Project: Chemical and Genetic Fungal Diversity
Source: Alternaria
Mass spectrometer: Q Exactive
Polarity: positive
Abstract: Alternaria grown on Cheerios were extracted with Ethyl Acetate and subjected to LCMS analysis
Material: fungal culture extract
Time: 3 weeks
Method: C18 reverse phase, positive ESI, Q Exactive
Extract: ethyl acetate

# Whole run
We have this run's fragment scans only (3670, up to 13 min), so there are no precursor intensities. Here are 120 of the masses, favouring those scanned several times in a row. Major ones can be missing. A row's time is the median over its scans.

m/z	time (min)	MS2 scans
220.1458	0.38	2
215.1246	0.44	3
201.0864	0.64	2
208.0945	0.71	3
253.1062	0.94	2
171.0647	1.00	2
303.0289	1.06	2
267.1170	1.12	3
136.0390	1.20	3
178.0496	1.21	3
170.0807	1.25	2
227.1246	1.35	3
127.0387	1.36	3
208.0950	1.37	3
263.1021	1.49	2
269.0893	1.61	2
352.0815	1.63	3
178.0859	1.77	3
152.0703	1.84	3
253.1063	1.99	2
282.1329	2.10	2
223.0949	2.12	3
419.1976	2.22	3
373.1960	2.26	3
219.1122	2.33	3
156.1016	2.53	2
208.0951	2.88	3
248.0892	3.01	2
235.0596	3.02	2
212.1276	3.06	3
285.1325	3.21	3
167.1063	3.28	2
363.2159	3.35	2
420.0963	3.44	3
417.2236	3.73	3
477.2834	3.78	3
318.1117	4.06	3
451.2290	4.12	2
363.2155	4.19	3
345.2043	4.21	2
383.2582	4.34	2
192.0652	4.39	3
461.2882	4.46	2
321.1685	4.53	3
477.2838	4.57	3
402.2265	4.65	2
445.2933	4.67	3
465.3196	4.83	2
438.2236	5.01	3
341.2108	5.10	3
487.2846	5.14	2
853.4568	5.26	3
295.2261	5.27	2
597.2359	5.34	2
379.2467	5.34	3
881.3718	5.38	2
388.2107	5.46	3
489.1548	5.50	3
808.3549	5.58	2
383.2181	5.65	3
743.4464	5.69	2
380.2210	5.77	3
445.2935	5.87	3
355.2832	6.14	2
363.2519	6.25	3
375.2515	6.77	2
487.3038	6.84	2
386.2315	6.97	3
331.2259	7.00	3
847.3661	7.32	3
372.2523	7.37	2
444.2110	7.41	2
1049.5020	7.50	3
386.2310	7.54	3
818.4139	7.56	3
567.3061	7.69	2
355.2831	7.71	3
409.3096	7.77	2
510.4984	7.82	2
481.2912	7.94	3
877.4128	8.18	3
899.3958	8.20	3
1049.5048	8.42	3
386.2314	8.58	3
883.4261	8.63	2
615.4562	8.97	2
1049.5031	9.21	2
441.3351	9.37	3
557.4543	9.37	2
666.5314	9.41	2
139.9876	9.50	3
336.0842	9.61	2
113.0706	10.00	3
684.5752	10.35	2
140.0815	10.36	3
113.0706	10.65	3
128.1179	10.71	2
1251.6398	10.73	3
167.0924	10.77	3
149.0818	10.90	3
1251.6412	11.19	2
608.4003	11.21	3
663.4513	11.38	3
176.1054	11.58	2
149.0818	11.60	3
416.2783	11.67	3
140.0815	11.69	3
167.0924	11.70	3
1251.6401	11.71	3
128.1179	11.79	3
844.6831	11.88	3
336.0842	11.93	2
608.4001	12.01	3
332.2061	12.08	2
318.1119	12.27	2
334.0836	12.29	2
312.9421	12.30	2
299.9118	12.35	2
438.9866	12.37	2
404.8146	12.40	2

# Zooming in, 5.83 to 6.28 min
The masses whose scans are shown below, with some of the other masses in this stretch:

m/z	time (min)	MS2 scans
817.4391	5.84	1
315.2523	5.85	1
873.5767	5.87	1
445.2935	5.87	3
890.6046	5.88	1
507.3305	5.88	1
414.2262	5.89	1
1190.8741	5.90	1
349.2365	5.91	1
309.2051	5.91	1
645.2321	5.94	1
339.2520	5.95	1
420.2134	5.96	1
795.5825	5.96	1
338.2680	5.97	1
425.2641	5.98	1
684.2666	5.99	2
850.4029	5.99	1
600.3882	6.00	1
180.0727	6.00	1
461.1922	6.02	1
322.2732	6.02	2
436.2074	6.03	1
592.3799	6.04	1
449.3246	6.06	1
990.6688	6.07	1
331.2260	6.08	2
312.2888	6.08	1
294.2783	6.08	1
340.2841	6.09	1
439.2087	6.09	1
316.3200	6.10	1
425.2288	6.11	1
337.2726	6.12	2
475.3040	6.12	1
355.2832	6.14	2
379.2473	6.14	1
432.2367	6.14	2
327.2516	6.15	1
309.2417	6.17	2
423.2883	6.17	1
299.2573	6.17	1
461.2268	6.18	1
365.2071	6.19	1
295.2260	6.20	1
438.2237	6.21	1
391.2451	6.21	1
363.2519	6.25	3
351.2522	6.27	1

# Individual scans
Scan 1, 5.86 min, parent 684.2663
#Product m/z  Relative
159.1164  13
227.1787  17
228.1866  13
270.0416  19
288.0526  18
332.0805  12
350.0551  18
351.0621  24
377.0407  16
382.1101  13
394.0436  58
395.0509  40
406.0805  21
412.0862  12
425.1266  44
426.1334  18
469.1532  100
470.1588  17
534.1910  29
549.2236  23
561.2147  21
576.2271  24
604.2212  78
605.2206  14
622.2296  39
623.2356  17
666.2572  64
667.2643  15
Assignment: Mass differences fit H2O to 666.2572. Low-mass fragments fit 159.1164 C12H15+. Tentative formulas, best first: C39H39N3NaO7+, score 0.16.

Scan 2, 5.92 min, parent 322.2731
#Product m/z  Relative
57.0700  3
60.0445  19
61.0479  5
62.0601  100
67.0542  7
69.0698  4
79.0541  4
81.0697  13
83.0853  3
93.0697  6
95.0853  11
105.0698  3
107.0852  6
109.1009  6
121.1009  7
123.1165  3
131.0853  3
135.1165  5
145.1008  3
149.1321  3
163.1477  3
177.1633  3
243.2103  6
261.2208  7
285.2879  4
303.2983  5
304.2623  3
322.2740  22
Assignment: A weak lead: NAE 18:3, C20H35NO2, [M+H]+.
Peaks: m/z 60.0445 C2H6NO+; m/z 62.0601 C2H8NO+; m/z 67.0542 C5H7+; m/z 69.0698 C5H9+; m/z 81.0697 C6H9+; m/z 93.0697 C7H9+; m/z 95.0853 C7H11+; m/z 107.0852 C8H11+; m/z 109.1009 C8H13+; m/z 135.1165 C10H15+; m/z 243.2103 C18H27+; m/z 261.2208 C18H29O+ (C2H7NO lost); m/z 322.2740 C20H36NO2+ precursor

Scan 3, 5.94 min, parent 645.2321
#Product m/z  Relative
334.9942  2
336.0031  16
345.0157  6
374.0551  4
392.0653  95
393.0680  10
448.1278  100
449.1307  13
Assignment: Ion formula probably C33H39O13+. The selected precursor is its M+2 isotope peak.

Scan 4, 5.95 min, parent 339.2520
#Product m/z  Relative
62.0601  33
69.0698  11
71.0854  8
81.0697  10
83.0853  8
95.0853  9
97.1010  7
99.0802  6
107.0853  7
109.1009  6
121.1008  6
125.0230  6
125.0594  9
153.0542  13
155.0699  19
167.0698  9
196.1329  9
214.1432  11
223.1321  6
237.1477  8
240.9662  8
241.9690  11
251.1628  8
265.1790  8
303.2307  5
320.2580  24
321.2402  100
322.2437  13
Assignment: C20H35O4+; most likely C20H34O4 as [M+H]+. No structure assigned.

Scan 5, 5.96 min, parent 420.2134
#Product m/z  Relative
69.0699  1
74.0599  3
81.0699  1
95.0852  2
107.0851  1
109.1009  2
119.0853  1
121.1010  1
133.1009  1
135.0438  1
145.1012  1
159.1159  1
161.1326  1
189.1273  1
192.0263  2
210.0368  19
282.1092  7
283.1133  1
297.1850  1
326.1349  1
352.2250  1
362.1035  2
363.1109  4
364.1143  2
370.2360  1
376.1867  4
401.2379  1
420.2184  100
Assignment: Low-mass fragments fit 145.1012 C11H13+, 109.1009 C8H13+, 107.0851 C8H11+, 95.0852 C7H11+, 81.0699 C6H9+, 74.0599 C3H8NO+.

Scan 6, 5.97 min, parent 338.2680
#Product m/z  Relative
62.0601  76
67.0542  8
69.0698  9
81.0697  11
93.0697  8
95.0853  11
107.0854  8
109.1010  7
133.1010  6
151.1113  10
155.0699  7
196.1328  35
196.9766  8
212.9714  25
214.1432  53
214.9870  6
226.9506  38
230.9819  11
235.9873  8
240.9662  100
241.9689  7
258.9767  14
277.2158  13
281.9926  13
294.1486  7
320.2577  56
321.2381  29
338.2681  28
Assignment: Composition C20H36NO3+; not identified further.
Peaks: m/z 62.0601 C2H8NO+; m/z 67.0542 C5H7+; m/z 69.0698 C5H9+; m/z 81.0697 C6H9+; m/z 93.0697 C7H9+; m/z 95.0853 C7H11+; m/z 107.0854 C8H11+; m/z 109.1010 C8H13+; m/z 133.1010 C10H13+; m/z 151.1113 C10H15O+; m/z 155.0699 C8H11O3+; m/z 196.1328 C11H18NO2+; m/z 214.1432 C11H20NO3+; m/z 277.2158 C18H29O2+ (C2H7NO lost); m/z 320.2577 C20H34NO2+ (H2O lost); m/z 338.2681 C20H36NO3+ precursor

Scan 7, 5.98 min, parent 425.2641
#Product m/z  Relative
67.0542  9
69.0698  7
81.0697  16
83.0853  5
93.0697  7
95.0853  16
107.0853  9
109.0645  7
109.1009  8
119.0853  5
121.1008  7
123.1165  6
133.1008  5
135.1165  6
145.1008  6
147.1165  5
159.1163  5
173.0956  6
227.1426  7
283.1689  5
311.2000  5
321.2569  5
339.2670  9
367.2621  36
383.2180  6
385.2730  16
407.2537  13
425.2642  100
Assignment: C25H38NaO4+; most likely C25H38O4 as [M+Na]+. No structure assigned.
Peaks: m/z 67.0542 C5H7+; m/z 69.0698 C5H9+; m/z 81.0697 C6H9+; m/z 83.0853 C6H11+; m/z 93.0697 C7H9+; m/z 95.0853 C7H11+; m/z 107.0853 C8H11+; m/z 109.0645 C7H9O+; m/z 109.1009 C8H13+; m/z 119.0853 C9H11+; m/z 123.1165 C9H15+; m/z 133.1008 C10H13+; m/z 135.1165 C10H15+; m/z 145.1008 C11H13+; m/z 147.1165 C11H15+; m/z 159.1163 C12H15+; m/z 173.0956 C12H13O+; m/z 227.1426 C16H19O+; m/z 283.1689 C19H23O2+; m/z 311.2000 C21H27O2+; m/z 321.2569 C24H33+; m/z 339.2670 C24H35O+ (CH3NaO3 lost); m/z 367.2621 C25H35O2+; m/z 383.2180 C22H32NaO4+ (C3H6 lost); m/z 385.2730 C25H37O3+ (HNaO lost); m/z 407.2537 C25H36NaO3+ (H2O lost); m/z 425.2642 C25H38NaO4+ precursor
Possible structures for C25H38O4 [M+Na]+ (probability): Oxprenoate, CCCC1CC2=CC(=O)CCC2(C)C2CCC3(C)C(CCC3(O)CCC(=O)O)C12: 0.21; CC(C)=CC1CC(C)C2(CCC3(C)CC4C5C(=CCC32)COC5(O)CC4(C)O)O1: 0.12; Drophiobolin A, CC1=CC(=O)C2C(C=O)=CCC3C(C)(CCC3(O)C(C)CCCC(C)(C)O)CC12: 0.09; CC(C)=CC1CC(C)C2(CCC3(C)CC4C5C(=CCC32)C(O)OC5CC4(C)O)O1: 0.08; CC(C)=CC1CC(C)C2(CCC3(C)CC4C(C(=O)CC4(C)O)C(CO)=CCC32)O1 (in silico): 0.03; something else: 0.47

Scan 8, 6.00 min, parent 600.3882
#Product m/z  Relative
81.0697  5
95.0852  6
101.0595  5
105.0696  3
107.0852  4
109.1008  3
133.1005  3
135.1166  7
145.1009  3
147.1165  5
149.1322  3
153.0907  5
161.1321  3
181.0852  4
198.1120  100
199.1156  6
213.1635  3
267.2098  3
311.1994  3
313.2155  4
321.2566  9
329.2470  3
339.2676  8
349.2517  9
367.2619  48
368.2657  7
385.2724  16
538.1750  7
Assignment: Tentative formulas, best first: C35H54NO7+, score 0.72. Assuming C35H54NO7+: assigned ions: 385.2724 C25H37O3+, 367.2619 C25H35O2+, 349.2517 C25H33O+, 339.2676 C24H35O+, 321.2566 C24H33+, 198.1120 C10H16NO3+, 181.0852 C10H13O3+, 153.0907 C9H13O2+, 147.1165 C11H15+, 135.1166 C10H15+, 101.0595 C5H9O2+, 95.0852 C7H11+, 81.0697 C6H9+.

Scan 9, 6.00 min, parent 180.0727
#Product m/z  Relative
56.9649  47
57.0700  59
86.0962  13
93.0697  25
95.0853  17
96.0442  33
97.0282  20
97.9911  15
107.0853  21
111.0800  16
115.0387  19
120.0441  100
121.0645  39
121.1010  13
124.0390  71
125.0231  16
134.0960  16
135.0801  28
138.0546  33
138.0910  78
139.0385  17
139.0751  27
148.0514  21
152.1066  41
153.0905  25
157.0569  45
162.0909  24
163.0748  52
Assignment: Low-mass fragments fit 134.0960 C9H12N+, 107.0853 C8H11+, 97.0282 C5H5O2+, 96.0442 C5H6NO+, 57.0700 C4H9+.

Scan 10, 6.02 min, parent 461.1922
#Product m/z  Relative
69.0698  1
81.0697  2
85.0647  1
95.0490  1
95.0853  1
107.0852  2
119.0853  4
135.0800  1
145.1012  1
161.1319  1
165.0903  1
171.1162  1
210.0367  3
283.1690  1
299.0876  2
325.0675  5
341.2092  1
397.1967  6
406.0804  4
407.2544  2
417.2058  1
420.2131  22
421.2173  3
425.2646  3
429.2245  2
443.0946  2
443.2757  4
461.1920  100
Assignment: Ion formula probably C26H30NaO6+. A better scan would help confirm this.

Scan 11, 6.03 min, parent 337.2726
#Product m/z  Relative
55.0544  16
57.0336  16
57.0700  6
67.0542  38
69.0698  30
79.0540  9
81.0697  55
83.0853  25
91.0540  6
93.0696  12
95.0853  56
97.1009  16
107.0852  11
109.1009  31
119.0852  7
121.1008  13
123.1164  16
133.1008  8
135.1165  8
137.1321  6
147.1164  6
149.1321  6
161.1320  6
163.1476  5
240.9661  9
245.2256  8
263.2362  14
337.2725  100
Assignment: Likely the lipid MG 18:2 (C21H38O4, [M+H-H2O]+).
Peaks: m/z 55.0544 C4H7+; m/z 57.0336 C3H5O+; m/z 57.0700 C4H9+; m/z 67.0542 C5H7+; m/z 69.0698 C5H9+; m/z 79.0540 C6H7+; m/z 81.0697 C6H9+; m/z 83.0853 C6H11+; m/z 91.0540 C7H7+; m/z 93.0696 C7H9+; m/z 95.0853 C7H11+; m/z 97.1009 C7H13+; m/z 107.0852 C8H11+; m/z 109.1009 C8H13+; m/z 119.0852 C9H11+; m/z 123.1164 C9H15+; m/z 133.1008 C10H13+; m/z 135.1165 C10H15+; m/z 137.1321 C10H17+; m/z 147.1164 C11H15+; m/z 149.1321 C11H17+; m/z 161.1320 C12H17+; m/z 163.1476 C12H19+; m/z 245.2256 C18H29+ (C3H8O3 lost); m/z 263.2362 C18H31O+ (C3H6O2 lost); m/z 337.2725 C21H37O3+ precursor

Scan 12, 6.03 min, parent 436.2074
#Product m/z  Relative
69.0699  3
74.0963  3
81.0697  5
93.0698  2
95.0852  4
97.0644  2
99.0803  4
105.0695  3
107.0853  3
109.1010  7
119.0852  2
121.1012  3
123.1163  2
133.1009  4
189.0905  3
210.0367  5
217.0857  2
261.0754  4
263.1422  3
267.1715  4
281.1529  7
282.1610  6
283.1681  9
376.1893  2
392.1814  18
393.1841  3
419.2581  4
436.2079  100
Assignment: Low-mass fragments fit 133.1009 C10H13+, 123.1163 C9H15+, 119.0852 C9H11+, 109.1010 C8H13+, 107.0853 C8H11+, 105.0695 C8H9+, 99.0803 C6H11O+, 97.0644 C6H9O+, 95.0852 C7H11+, 93.0698 C7H9+, 81.0697 C6H9+, 74.0963 C4H12N+, 69.0699 C5H9+. Tentative formulas, best first: C22H34N3O2S2+, score 0.14.

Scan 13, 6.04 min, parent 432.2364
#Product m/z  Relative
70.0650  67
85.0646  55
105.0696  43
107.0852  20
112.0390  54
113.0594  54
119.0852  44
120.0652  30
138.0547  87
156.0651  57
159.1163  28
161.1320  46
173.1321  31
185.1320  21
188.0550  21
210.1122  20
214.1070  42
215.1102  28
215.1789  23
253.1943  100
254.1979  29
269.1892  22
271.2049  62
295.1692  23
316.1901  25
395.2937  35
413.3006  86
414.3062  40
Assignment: Ion formula probably C24H34NO6+.
Peaks: m/z 70.0650 C4H8N+; m/z 85.0646 C5H9O+; m/z 105.0696 C8H9+; m/z 107.0852 C8H11+; m/z 112.0390 C5H6NO2+; m/z 113.0594 C6H9O2+; m/z 119.0852 C9H11+; m/z 120.0652 C4H10NO3+; m/z 138.0547 C7H8NO2+; m/z 156.0651 C7H10NO3+; m/z 159.1163 C12H15+; m/z 161.1320 C12H17+; m/z 173.1321 C13H17+; m/z 185.1320 C14H17+; m/z 188.0550 C7H10NO5+; m/z 210.1122 C11H16NO3+; m/z 214.1070 C10H16NO4+; m/z 215.1789 C16H23+; m/z 253.1943 C19H25+; m/z 269.1892 C19H25O+; m/z 271.2049 C19H27O+; m/z 295.1692 C20H23O2+; m/z 316.1901 C19H26NO3+

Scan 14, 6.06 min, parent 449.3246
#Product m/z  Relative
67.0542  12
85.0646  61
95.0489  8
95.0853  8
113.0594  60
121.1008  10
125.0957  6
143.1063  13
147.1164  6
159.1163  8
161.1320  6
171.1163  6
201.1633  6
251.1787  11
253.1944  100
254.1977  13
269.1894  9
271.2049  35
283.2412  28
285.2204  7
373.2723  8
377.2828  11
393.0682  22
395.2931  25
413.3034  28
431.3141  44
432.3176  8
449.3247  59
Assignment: Ion formula probably C27H45O5+.
Peaks: m/z 67.0542 C5H7+; m/z 85.0646 C5H9O+; m/z 95.0489 C6H7O+; m/z 95.0853 C7H11+; m/z 113.0594 C6H9O2+; m/z 125.0957 C8H13O+; m/z 143.1063 C8H15O2+; m/z 147.1164 C11H15+; m/z 159.1163 C12H15+; m/z 161.1320 C12H17+; m/z 171.1163 C13H15+; m/z 201.1633 C15H21+; m/z 271.2049 C19H27O+; m/z 283.2412 C21H31+; m/z 285.2204 C20H29O+; m/z 373.2723 C24H37O3+ (C3H8O2 lost); m/z 377.2828 C27H37O+; m/z 395.2931 C27H39O2+ (3 H2O lost); m/z 413.3034 C27H41O3+ (2 H2O lost); m/z 431.3141 C27H43O4+ (H2O lost); m/z 449.3247 C27H45O5+ precursor

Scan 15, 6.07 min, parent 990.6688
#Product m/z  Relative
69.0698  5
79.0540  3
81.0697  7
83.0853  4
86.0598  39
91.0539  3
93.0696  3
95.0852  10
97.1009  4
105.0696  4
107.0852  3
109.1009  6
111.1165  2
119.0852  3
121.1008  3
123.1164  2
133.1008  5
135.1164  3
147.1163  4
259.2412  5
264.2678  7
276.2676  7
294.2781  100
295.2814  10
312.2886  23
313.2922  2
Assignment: Low-mass fragments fit 109.1009 C8H13+, 95.0852 C7H11+, 86.0598 C4H8NO+, 81.0697 C6H9+, 69.0698 C5H9+.

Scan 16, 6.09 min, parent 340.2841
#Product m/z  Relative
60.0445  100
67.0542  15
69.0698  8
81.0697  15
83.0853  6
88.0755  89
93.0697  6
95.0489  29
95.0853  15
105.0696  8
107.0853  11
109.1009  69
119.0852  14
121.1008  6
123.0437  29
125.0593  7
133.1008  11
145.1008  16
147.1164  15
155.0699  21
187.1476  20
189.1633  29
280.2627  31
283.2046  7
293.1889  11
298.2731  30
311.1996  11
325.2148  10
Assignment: Ion formula probably C20H38NO3+.
Peaks: m/z 60.0445 C2H6NO+; m/z 67.0542 C5H7+; m/z 69.0698 C5H9+; m/z 81.0697 C6H9+; m/z 83.0853 C6H11+; m/z 88.0755 C4H10NO+; m/z 93.0697 C7H9+; m/z 95.0489 C6H7O+; m/z 95.0853 C7H11+; m/z 105.0696 C8H9+; m/z 107.0853 C8H11+; m/z 109.1009 C8H13+; m/z 119.0852 C9H11+; m/z 123.0437 C7H7O2+; m/z 125.0593 C7H9O2+; m/z 133.1008 C10H13+; m/z 145.1008 C11H13+; m/z 147.1164 C11H15+; m/z 155.0699 C8H11O3+; m/z 187.1476 C14H19+; m/z 280.2627 C18H34NO+ (C2H4O2 lost); m/z 298.2731 C18H36NO2+ (C2H2O lost)

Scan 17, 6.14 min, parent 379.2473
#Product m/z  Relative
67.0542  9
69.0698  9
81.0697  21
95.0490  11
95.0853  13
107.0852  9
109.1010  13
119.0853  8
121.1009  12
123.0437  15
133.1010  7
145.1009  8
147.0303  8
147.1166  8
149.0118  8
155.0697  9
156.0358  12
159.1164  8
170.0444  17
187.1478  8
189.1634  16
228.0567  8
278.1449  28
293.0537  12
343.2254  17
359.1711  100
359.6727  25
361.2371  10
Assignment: C22H35O5+; most likely C22H34O5 as [M+H]+. No structure assigned. Much of the strong signal is not assigned to this ion.

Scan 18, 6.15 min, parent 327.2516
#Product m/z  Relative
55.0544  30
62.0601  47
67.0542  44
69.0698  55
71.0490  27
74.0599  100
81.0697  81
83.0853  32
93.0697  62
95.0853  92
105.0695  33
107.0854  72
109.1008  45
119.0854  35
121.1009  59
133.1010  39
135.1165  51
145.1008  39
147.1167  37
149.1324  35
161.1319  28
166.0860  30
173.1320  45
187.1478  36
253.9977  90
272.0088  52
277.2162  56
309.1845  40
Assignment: C19H35O4+; most likely C19H34O4 as [M+H]+. No structure assigned.
Peaks: m/z 55.0544 C4H7+; m/z 67.0542 C5H7+; m/z 69.0698 C5H9+; m/z 71.0490 C4H7O+; m/z 81.0697 C6H9+; m/z 83.0853 C6H11+; m/z 93.0697 C7H9+; m/z 95.0853 C7H11+; m/z 105.0695 C8H9+; m/z 107.0854 C8H11+; m/z 109.1008 C8H13+; m/z 119.0854 C9H11+; m/z 133.1010 C10H13+; m/z 135.1165 C10H15+; m/z 145.1008 C11H13+; m/z 147.1167 C11H15+; m/z 149.1324 C11H17+; m/z 161.1319 C12H17+; m/z 173.1320 C13H17+; m/z 277.2162 C18H29O2+

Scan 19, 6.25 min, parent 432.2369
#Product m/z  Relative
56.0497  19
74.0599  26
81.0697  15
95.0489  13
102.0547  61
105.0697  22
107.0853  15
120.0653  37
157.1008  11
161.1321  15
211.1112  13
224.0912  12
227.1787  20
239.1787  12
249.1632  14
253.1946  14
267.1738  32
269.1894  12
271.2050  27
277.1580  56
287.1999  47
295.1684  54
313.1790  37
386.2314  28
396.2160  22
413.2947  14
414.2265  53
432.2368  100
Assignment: Composition C24H34NO6+; not identified further.
Peaks: m/z 56.0497 C3H6N+; m/z 74.0599 C3H8NO+; m/z 81.0697 C6H9+; m/z 95.0489 C6H7O+; m/z 102.0547 C4H8NO2+; m/z 105.0697 C8H9+; m/z 107.0853 C8H11+; m/z 120.0653 C4H10NO3+; m/z 157.1008 C12H13+; m/z 161.1321 C12H17+; m/z 211.1112 C15H15O+; m/z 224.0912 C11H14NO4+; m/z 227.1787 C17H23+; m/z 239.1787 C18H23+; m/z 249.1632 C19H21+; m/z 253.1946 C19H25+; m/z 267.1738 C19H23O+; m/z 269.1894 C19H25O+; m/z 271.2050 C19H27O+; m/z 287.1999 C19H27O2+; m/z 295.1684 C20H23O2+; m/z 313.1790 C20H25O3+; m/z 386.2314 C23H32NO4+ (CH2O2 lost); m/z 396.2160 C24H30NO4+ (2 H2O lost); m/z 414.2265 C24H32NO5+ (H2O lost); m/z 432.2368 C24H34NO6+ precursor

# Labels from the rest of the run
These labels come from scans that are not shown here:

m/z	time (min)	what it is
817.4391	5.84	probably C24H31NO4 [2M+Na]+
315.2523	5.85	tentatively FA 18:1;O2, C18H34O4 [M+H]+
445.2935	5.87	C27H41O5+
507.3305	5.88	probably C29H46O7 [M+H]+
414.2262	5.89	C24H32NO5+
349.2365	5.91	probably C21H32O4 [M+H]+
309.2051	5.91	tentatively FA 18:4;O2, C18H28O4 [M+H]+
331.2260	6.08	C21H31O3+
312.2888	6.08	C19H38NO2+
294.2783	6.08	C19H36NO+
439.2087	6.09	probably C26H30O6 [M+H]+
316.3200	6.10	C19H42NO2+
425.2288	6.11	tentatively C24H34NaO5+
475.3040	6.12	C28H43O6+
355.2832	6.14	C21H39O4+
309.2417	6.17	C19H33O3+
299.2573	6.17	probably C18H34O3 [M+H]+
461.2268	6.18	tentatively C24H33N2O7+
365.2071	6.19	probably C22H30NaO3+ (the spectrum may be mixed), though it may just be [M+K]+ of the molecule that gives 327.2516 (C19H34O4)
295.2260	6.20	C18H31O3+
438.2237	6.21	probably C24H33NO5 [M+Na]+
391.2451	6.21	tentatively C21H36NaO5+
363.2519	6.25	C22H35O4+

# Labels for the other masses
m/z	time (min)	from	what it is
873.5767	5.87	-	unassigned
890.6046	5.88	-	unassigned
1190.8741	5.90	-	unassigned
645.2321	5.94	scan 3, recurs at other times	perhaps an isotope peak of C33H39O13+ (perhaps background, or a peak's tail)
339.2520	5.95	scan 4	probably C20H34O4 [M+H]+
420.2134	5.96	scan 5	unassigned
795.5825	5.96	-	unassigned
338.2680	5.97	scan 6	C20H36NO3+
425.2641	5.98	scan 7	probably C25H38O4 [M+Na]+
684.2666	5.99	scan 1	unassigned
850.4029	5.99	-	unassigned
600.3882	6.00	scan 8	unassigned
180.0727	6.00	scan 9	unassigned
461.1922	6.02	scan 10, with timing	probably [M+Na]+ of the molecule that gives 439.2087 (C26H30O6)
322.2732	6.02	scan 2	tentatively NAE 18:3, C20H35NO2 [M+H]+
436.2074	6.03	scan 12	unassigned
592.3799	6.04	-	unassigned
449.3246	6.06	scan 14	tentatively C27H45O5+
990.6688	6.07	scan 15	unassigned
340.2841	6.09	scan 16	tentatively C20H38NO3+
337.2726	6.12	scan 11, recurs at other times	likely MG 18:2, C21H38O4 [M+H-H2O]+ (perhaps background, or a peak's tail)
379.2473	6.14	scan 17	probably C22H34O5 [M+H]+ (the spectrum may be mixed)
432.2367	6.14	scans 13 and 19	tentatively C24H34NO6+
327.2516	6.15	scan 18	probably C19H34O4 [M+H]+
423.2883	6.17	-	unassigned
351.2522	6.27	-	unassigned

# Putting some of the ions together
- At 6.09 min, 2 masses probably come from one molecule, C26H30O6: 439.2087 [M+H]+ and 461.1922 [M+Na]+.